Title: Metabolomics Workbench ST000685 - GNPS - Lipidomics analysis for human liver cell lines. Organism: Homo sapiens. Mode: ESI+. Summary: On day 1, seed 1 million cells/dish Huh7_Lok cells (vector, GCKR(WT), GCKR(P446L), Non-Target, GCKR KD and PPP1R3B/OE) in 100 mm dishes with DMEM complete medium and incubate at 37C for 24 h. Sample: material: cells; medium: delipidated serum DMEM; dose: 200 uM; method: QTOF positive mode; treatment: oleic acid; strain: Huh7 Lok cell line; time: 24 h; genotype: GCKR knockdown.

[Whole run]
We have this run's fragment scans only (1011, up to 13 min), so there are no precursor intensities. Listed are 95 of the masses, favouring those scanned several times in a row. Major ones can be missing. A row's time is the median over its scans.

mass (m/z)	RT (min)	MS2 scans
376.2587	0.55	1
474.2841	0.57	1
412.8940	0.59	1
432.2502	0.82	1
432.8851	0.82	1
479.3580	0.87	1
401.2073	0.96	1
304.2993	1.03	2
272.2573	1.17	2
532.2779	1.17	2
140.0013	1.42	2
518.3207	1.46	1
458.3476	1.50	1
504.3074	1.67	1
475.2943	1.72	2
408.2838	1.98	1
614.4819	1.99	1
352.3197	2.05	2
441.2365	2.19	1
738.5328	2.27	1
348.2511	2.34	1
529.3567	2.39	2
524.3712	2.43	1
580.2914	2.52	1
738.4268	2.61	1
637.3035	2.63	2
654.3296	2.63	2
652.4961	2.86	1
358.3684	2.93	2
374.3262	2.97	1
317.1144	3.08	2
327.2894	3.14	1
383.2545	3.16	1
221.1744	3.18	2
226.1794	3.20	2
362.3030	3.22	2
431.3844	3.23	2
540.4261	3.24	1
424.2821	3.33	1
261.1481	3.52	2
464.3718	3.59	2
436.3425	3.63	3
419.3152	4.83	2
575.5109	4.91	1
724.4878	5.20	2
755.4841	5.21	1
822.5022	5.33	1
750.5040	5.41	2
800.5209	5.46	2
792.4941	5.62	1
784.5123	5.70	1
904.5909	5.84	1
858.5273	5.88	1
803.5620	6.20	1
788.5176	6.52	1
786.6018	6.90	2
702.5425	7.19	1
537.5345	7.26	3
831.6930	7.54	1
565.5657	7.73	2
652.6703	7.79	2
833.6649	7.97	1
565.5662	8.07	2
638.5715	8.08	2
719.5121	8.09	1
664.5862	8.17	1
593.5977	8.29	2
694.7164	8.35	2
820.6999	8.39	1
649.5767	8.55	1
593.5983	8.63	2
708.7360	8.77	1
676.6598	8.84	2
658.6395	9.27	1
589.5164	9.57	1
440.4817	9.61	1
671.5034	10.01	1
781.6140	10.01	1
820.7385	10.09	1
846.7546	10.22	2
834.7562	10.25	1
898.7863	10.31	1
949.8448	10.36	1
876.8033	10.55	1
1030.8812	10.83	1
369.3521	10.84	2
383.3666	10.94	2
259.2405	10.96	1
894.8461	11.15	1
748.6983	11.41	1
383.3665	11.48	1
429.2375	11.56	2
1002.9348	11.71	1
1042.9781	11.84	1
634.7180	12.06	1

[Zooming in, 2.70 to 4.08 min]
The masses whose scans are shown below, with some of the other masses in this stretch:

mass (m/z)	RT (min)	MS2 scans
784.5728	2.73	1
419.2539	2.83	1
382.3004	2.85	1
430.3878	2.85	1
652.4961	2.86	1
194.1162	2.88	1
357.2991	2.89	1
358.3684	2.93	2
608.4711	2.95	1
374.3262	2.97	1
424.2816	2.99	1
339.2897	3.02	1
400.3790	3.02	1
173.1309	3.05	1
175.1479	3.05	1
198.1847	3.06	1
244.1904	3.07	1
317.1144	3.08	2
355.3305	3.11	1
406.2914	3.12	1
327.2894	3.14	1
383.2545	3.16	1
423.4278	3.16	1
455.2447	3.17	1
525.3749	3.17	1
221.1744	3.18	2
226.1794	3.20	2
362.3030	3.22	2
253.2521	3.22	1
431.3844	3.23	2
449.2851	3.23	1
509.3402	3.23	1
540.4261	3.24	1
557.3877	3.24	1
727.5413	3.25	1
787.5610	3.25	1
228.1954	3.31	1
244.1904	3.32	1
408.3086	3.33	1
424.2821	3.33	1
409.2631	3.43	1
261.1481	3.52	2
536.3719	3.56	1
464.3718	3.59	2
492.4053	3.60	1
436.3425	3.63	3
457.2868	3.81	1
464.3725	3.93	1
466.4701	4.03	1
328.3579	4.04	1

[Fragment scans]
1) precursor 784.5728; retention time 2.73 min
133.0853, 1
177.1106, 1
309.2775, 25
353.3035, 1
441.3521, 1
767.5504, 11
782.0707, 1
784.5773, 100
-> Likely formula C40H78O13 ([M+NH4]+, ion C40H82NO13+). Estimated probability 0.91.
Candidates for C40H78O13 [M+NH4]+, with the chance of each:
  CCCCCCCCC=CCCCCCCCC(=O)OCCOCCOCCOCCOCCOCCOCCOCCOCCOCCOCCO (in silico): 18%
  not listed: 82%
Peak assignments:
  m/z 133.0853 C6H13O3+
  m/z 177.1106 C8H17O4+
  m/z 309.2775 C20H37O2+
  m/z 767.5504 C40H79O13+ loss of NH3
  m/z 784.5773 precursor

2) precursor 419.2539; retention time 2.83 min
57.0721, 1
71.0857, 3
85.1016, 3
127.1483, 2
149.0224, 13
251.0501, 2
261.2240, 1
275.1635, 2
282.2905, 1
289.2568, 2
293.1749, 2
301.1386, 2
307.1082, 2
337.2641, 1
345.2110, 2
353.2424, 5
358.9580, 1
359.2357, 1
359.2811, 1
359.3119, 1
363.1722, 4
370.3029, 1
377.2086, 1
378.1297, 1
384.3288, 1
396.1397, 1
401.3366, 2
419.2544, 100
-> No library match. Formula: undetermined. By mass alone: 127.1483 C9H19+, 85.1016 C6H13+, 71.0857 C5H11+.

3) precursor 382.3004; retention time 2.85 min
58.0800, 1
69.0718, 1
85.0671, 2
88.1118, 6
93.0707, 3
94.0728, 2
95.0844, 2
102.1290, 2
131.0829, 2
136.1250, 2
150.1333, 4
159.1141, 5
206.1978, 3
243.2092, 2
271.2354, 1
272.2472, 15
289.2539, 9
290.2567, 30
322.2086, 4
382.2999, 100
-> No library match. Formula: undetermined. By mass alone: 93.0707 C7H9+, 88.1118 C5H14N+.

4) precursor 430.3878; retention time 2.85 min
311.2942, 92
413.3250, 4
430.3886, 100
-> Composition C25H52NO4+; not identified further. Estimated probability 0.94.
Peak assignments:
  m/z 311.2942 C20H39O2+
  m/z 430.3886 precursor

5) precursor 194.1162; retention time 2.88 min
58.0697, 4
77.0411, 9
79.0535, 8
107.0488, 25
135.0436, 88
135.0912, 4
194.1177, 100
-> Composition C11H16NO2+; not identified further. Estimated probability 1.00.
Candidates, with the chance of each:
  (4-carboxyphenyl)methyl-trimethylazanium, C[N+](C)(C)Cc1ccc(C(=O)O)cc1 as [M]+: 14%
  2-phenyl-2-(trimethylazaniumyl)acetate, C[N+](C)(C)C(C(=O)[O-])c1ccccc1 as [M+H]+: 3%
  C[N+](C)(C)CC(=O)c1ccc(O)cc1 as [M]+ (in silico): 3%
  not listed: 80%
Peak assignments:
  m/z 79.0535 C6H7+
  m/z 107.0488 C7H7O+ loss of C4H9NO
  m/z 135.0436 C8H7O2+ loss of C3H9N
  m/z 194.1177 precursor

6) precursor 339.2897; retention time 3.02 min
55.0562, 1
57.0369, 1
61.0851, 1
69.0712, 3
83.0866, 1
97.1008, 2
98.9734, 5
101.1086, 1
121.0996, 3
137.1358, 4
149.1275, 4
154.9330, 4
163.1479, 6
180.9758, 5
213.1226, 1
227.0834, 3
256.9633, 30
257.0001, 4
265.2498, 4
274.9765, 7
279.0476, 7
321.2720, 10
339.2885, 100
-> Best ion formula, uncertain: C21H39O3+. This scan alone may not settle the call.

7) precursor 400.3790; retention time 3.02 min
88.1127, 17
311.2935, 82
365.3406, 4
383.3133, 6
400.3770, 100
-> Best ion formula, uncertain: C24H50NO3+. Estimated probability 0.72.
Candidates for C24H50NO3 [M]+, with the chance of each:
  2-hydroxyethyl-dimethyl-(2-octadecanoyloxyethyl)azanium, CCCCCCCCCCCCCCCCCC(=O)OCC[N+](C)(C)CCO: 14%
  not listed: 86%
Peak assignments:
  m/z 88.1127 C5H14N+
  m/z 311.2935 C20H39O2+ loss of C4H11NO
  m/z 365.3406 C24H45O2+ loss of H2O + NH3
  m/z 400.3770 precursor

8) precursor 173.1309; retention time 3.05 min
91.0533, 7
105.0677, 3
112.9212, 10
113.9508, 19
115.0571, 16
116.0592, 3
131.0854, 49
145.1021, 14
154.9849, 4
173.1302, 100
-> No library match. Formula: undetermined. By mass alone: 131.0854 C10H11+.

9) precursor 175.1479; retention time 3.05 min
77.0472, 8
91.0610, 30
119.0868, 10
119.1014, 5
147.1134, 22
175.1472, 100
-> Composition C13H19+; not identified further. May be an in-source fragment.

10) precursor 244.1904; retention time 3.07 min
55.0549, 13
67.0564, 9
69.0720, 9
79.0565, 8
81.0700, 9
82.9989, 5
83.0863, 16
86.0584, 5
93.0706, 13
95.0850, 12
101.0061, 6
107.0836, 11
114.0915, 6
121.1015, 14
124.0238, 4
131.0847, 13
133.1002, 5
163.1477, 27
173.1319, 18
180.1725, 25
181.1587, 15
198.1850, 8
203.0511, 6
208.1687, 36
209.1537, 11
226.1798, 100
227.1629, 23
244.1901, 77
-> Composition C13H26NO3+; not identified further. Estimated probability 1.00. Class: Fatty Acyls.
Peak assignments:
  m/z 55.0549 C4H7+
  m/z 81.0700 C6H9+
  m/z 83.0863 C6H11+
  m/z 93.0706 C7H9+
  m/z 95.0850 C7H11+
  m/z 114.0915 C6H12NO+
  m/z 121.1015 C9H13+
  m/z 131.0847 C10H11+
  m/z 133.1002 C10H13+
  m/z 163.1477 C12H19+
  m/z 173.1319 C13H17+
  m/z 181.1587 C12H21O+ loss of CH5NO2
  m/z 198.1850 C12H24NO+ loss of CH2O2
  m/z 208.1687 C13H22NO+ loss of 2 H2O
  m/z 209.1537 C13H21O2+ loss of H2O + NH3
  m/z 226.1798 C13H24NO2+ loss of H2O
  m/z 227.1629 C13H23O3+ loss of NH3
  m/z 244.1901 precursor

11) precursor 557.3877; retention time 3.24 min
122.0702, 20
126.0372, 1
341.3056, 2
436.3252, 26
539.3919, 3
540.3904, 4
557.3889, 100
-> Likely formula C32H53N4O2S ([M]+, ion C32H53N4O2S+). Estimated probability 0.94.
Candidates for C32H53N4O2S [M]+, with the chance of each:
  CCCCCCCCC=CCCCCCCCCCC(=O)OCCc1sc[n+](Cc2cnc(C)nc2N)c1C (in silico): 12%
  CCCCCCCCC=CCCCCCCCCCC(=O)Nc1nc(C)ncc1C[n+]1csc(CCO)c1C (in silico): 8%
  not listed: 80%
Peak assignments:
  m/z 122.0702 C6H8N3+
  m/z 126.0372 C6H8NS+
  m/z 436.3252 C26H46NO2S+
  m/z 557.3889 precursor

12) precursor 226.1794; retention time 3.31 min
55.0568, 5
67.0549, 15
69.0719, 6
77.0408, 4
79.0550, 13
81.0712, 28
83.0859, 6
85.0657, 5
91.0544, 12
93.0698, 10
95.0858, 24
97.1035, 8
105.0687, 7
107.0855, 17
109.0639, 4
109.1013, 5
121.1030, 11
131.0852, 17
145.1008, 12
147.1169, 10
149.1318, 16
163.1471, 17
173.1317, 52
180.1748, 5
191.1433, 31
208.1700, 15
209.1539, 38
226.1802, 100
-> Composition C13H24NO2+; not identified further. Estimated probability 1.00.
Peak assignments:
  m/z 67.0549 C5H7+
  m/z 79.0550 C6H7+
  m/z 83.0859 C6H11+
  m/z 85.0657 C5H9O+
  m/z 91.0544 C7H7+
  m/z 93.0698 C7H9+
  m/z 95.0858 C7H11+
  m/z 105.0687 C8H9+
  m/z 107.0855 C8H11+
  m/z 109.0639 C7H9O+
  m/z 109.1013 C8H13+
  m/z 131.0852 C10H11+
  m/z 145.1008 C11H13+
  m/z 147.1169 C11H15+
  m/z 149.1318 C11H17+ loss of C2H7NO2
  m/z 163.1471 C12H19+ loss of CH5NO2
  m/z 173.1317 C13H17+ loss of 2 H2O + NH3
  m/z 180.1748 C12H22N+ loss of CH2O2
  m/z 191.1433 C13H19O+ loss of H2O + NH3
  m/z 208.1700 C13H22NO+ loss of H2O
  m/z 209.1539 C13H21O2+ loss of NH3
  m/z 226.1802 precursor

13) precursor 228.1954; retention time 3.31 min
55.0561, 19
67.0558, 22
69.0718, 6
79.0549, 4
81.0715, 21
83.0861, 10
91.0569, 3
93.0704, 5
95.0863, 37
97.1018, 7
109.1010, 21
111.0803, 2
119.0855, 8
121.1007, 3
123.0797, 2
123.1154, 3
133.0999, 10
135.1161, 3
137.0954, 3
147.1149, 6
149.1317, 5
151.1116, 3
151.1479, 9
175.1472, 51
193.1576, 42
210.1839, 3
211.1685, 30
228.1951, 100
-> Composition C13H26NO2+; not identified further. Estimated probability 1.00. Class: Fatty Acyls.
Peak assignments:
  m/z 79.0549 C6H7+
  m/z 83.0861 C6H11+
  m/z 93.0704 C7H9+
  m/z 95.0863 C7H11+
  m/z 97.1018 C7H13+
  m/z 109.1010 C8H13+
  m/z 111.0803 C7H11O+
  m/z 119.0855 C9H11+
  m/z 121.1007 C9H13+
  m/z 123.0797 C8H11O+
  m/z 123.1154 C9H15+
  m/z 133.0999 C10H13+
  m/z 135.1161 C10H15+
  m/z 149.1317 C11H17+
  m/z 151.1116 C10H15O+
  m/z 151.1479 C11H19+ loss of C2H7NO2
  m/z 175.1472 C13H19+ loss of 2 H2O + NH3
  m/z 193.1576 C13H21O+ loss of H2O + NH3
  m/z 210.1839 C13H24NO+ loss of H2O
  m/z 211.1685 C13H23O2+ loss of NH3
  m/z 228.1951 precursor

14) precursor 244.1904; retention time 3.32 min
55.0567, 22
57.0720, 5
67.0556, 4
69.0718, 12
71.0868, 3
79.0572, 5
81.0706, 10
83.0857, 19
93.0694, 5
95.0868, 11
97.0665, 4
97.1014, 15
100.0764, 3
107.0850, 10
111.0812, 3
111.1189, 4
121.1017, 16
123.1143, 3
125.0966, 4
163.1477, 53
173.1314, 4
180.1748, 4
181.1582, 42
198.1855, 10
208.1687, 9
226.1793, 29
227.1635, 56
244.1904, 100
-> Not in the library, but it fragments like Brassylic acid (O=C(O)CCCCCCCCCCCC(=O)O) offset by -0.9840 = +HN -O. 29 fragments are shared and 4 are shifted. That gives C13H25NO3 ([M+H]+). Suggests O replaced by NH (such as acid to amide). The link is tentative.
Peak assignments:
  m/z 81.0706 C6H9+
  m/z 83.0857 C6H11+
  m/z 93.0694 C7H9+
  m/z 97.1014 C7H13+
  m/z 100.0764 C5H10NO+
  m/z 107.0850 C8H11+
  m/z 111.0812 C7H11O+
  m/z 121.1017 C9H13+
  m/z 125.0966 C8H13O+
  m/z 163.1477 C12H19+
  m/z 173.1314 C13H17+
  m/z 180.1748 C12H22N+ loss of CH2O2 + H2O
  m/z 181.1582 C12H21O+ loss of CH5NO2
  m/z 198.1855 C12H24NO+ loss of CH2O2
  m/z 208.1687 C13H22NO+ loss of 2 H2O
  m/z 226.1793 C13H24NO2+ loss of H2O
  m/z 227.1635 C13H23O3+ loss of NH3
  m/z 244.1904 precursor

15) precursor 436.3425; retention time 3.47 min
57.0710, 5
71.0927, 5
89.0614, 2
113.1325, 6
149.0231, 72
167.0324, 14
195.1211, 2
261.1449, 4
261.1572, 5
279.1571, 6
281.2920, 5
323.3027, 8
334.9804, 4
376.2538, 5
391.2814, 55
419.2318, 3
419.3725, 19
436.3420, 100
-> Likely formula C26H42O4 ([M+NH4]+, ion C26H46NO4+). Estimated probability 0.91. Class: Benzene and substituted derivatives.
Peak assignments:
  m/z 57.0710 C4H9+
  m/z 113.1325 C8H17+
  m/z 149.0231 C8H5O3+
  m/z 167.0324 C8H7O4+
  m/z 279.1571 C16H23O4+
  m/z 391.2814 C24H39O4+ loss of C2H7N
  m/z 436.3420 precursor

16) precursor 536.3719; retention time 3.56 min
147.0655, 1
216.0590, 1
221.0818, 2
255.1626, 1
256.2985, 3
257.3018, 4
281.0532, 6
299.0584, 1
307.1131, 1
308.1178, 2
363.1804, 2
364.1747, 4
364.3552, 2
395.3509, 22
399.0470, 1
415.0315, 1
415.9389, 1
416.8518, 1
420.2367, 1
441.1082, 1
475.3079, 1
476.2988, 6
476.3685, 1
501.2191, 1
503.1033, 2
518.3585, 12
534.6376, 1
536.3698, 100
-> lysophosphatidylethanolamine; LPE 22:1; C27H54NO7P; [M+H]+.
Peak assignments:
  m/z 147.0655 C6H11O4+
  m/z 221.0818 C12H13O4+
  m/z 256.2985 C17H38N+
  m/z 364.3552 C24H46NO+
  m/z 395.3509 C25H47O3+
  m/z 518.3585 C27H53NO6P+ loss of H2O
  m/z 536.3698 precursor

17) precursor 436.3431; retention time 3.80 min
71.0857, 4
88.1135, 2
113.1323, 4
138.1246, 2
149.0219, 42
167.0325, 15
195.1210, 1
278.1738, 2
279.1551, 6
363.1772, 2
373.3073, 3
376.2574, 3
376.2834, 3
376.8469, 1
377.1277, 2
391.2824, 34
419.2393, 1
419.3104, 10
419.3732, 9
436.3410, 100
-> Likely formula C26H42O4 ([M+NH4]+, ion C26H46NO4+). Estimated probability 0.91. Class: Benzene and substituted derivatives.
Peak assignments:
  m/z 71.0857 C5H11+
  m/z 113.1323 C8H17+
  m/z 149.0219 C8H5O3+
  m/z 167.0325 C8H7O4+
  m/z 278.1738 C16H24NO3+
  m/z 373.3073 C25H41O2+ loss of CH5NO2
  m/z 376.2834 C23H38NO3+ loss of C3H8O
  m/z 391.2824 C24H39O4+ loss of C2H7N
  m/z 436.3410 precursor

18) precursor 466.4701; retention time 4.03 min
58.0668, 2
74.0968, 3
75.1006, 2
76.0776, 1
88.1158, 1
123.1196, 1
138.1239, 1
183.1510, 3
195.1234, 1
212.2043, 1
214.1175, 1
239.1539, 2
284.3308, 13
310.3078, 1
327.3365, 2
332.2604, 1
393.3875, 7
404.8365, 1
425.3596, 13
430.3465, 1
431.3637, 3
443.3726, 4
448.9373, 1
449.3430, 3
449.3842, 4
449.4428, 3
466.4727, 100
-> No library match. Formula: undetermined. Precursor loses NH3 to 449.4428. By mass alone: 74.0968 C4H12N+.

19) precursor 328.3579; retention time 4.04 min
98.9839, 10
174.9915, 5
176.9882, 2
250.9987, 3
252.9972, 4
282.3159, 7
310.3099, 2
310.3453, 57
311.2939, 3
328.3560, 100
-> Likely formula C21H45NO ([M+H]+, ion C21H46NO+). Estimated probability 0.98.
Peak assignments:
  m/z 282.3159 C19H40N+ loss of C2H6O
  m/z 310.3453 C21H44N+ loss of H2O
  m/z 328.3560 precursor

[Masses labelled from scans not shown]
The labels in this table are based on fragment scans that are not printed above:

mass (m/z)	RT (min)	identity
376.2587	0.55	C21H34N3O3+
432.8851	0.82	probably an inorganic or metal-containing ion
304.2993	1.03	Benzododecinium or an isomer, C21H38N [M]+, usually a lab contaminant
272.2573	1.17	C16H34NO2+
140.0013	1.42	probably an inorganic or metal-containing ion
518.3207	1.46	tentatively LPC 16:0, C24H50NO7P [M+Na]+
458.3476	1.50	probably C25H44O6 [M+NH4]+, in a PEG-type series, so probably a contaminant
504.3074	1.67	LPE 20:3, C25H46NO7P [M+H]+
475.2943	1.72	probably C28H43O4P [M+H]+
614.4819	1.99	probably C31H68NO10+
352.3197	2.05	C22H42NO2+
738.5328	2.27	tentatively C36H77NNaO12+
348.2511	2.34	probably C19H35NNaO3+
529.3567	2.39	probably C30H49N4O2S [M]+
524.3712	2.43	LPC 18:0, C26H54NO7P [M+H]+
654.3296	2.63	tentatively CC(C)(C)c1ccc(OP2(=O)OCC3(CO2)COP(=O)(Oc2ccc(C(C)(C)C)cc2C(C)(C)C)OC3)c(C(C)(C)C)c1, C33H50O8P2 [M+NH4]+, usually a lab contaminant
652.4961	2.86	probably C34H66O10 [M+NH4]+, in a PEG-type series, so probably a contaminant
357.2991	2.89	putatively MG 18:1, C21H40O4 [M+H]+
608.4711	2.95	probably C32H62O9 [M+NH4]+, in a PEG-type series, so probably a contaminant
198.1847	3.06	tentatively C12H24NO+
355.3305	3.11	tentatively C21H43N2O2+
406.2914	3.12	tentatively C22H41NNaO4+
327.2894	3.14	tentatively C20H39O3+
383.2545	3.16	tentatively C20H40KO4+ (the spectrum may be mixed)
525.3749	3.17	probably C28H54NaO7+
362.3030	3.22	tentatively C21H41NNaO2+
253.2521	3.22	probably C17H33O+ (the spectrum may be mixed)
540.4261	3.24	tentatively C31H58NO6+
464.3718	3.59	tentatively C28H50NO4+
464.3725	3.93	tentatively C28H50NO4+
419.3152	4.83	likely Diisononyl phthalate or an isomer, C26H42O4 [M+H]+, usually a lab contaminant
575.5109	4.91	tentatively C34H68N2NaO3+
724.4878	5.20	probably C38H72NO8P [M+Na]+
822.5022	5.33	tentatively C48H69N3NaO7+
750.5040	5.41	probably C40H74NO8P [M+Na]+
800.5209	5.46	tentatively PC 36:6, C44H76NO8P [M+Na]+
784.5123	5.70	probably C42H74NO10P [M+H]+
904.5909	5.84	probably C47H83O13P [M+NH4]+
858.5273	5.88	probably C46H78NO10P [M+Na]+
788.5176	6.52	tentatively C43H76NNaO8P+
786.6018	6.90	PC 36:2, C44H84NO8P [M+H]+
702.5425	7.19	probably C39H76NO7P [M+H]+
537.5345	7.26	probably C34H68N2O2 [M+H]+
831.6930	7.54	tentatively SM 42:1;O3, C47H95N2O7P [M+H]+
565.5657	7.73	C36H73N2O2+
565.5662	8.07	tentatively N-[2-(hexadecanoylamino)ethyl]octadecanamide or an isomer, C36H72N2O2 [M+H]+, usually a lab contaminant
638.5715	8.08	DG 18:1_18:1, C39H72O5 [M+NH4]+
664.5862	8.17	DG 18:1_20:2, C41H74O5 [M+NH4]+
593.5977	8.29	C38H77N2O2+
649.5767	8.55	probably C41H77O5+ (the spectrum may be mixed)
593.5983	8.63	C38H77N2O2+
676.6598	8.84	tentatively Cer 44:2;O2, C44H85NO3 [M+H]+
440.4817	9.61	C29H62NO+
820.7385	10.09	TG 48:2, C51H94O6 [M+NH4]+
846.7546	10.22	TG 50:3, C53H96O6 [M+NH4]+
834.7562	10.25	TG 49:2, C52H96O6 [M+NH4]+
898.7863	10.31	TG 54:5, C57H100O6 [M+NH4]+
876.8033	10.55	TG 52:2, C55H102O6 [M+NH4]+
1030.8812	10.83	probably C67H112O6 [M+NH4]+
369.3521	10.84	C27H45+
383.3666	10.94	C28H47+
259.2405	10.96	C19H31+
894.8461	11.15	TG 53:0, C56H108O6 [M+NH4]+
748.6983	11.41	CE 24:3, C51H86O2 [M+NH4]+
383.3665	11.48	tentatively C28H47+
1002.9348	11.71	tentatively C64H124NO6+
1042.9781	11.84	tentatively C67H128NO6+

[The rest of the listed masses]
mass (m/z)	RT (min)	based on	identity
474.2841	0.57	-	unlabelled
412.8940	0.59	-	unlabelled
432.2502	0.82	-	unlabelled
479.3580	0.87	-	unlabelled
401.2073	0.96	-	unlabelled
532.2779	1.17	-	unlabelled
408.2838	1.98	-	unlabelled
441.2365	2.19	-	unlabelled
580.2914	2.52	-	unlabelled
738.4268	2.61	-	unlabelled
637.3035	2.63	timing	probably [M+H]+ of the molecule that gives 654.3296 (C33H50O8P2), usually a lab contaminant
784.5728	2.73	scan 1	probably C40H78O13 [M+NH4]+, in a PEG-type series, so probably a contaminant
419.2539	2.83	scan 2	unlabelled
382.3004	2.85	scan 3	unlabelled
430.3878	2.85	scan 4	C25H52NO4+
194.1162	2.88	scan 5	C11H16NO2+
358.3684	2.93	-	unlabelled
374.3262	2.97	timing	probably [M+NH4]+ of the molecule that gives 357.2991 (putatively MG 18:1)
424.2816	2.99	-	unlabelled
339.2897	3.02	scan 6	tentatively C21H39O3+
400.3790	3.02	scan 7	tentatively C24H50NO3+
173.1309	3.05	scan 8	unlabelled
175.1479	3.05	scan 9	probably C13H19+
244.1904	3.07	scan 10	C13H26NO3+
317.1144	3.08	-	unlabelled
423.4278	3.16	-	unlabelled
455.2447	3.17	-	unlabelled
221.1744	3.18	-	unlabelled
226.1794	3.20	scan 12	C13H24NO2+
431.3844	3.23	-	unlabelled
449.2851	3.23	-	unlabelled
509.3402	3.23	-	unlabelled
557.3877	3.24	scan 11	probably C32H53N4O2S [M]+
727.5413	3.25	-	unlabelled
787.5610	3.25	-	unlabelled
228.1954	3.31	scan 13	C13H26NO2+
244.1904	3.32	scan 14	probably C13H25NO3 [M+H]+
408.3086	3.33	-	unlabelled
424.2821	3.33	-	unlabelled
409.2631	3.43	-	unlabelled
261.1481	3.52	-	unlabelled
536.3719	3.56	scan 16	LPE 22:1, C27H54NO7P [M+H]+
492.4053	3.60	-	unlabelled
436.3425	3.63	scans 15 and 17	probably C26H42O4 [M+NH4]+
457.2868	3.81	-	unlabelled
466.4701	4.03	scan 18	unlabelled
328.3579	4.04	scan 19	probably C21H45NO [M+H]+
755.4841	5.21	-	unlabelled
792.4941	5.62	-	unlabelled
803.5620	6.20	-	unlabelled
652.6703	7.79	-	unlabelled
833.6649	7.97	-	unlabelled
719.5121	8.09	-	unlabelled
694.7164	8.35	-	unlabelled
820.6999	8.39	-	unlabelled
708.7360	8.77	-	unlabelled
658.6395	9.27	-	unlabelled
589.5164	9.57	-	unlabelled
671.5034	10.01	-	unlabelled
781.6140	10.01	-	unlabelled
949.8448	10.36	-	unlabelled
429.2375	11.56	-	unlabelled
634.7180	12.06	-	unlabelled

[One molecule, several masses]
- At 2.63 min, 2 masses probably come from one molecule, tentatively CC(C)(C)c1ccc(OP2(=O)OCC3(CO2)COP(=O)(Oc2ccc(C(C)(C)C)cc2C(C)(C)C)OC3)c(C(C)(C)C)c1 (C33H50O8P2), usually a lab contaminant: 654.3296 [M+NH4]+ and 637.3035 [M+H]+.
- At 2.89 min, 2 masses probably come from one molecule, putatively MG 18:1 (C21H40O4): 357.2991 [M+H]+ and 374.3262 [M+NH4]+.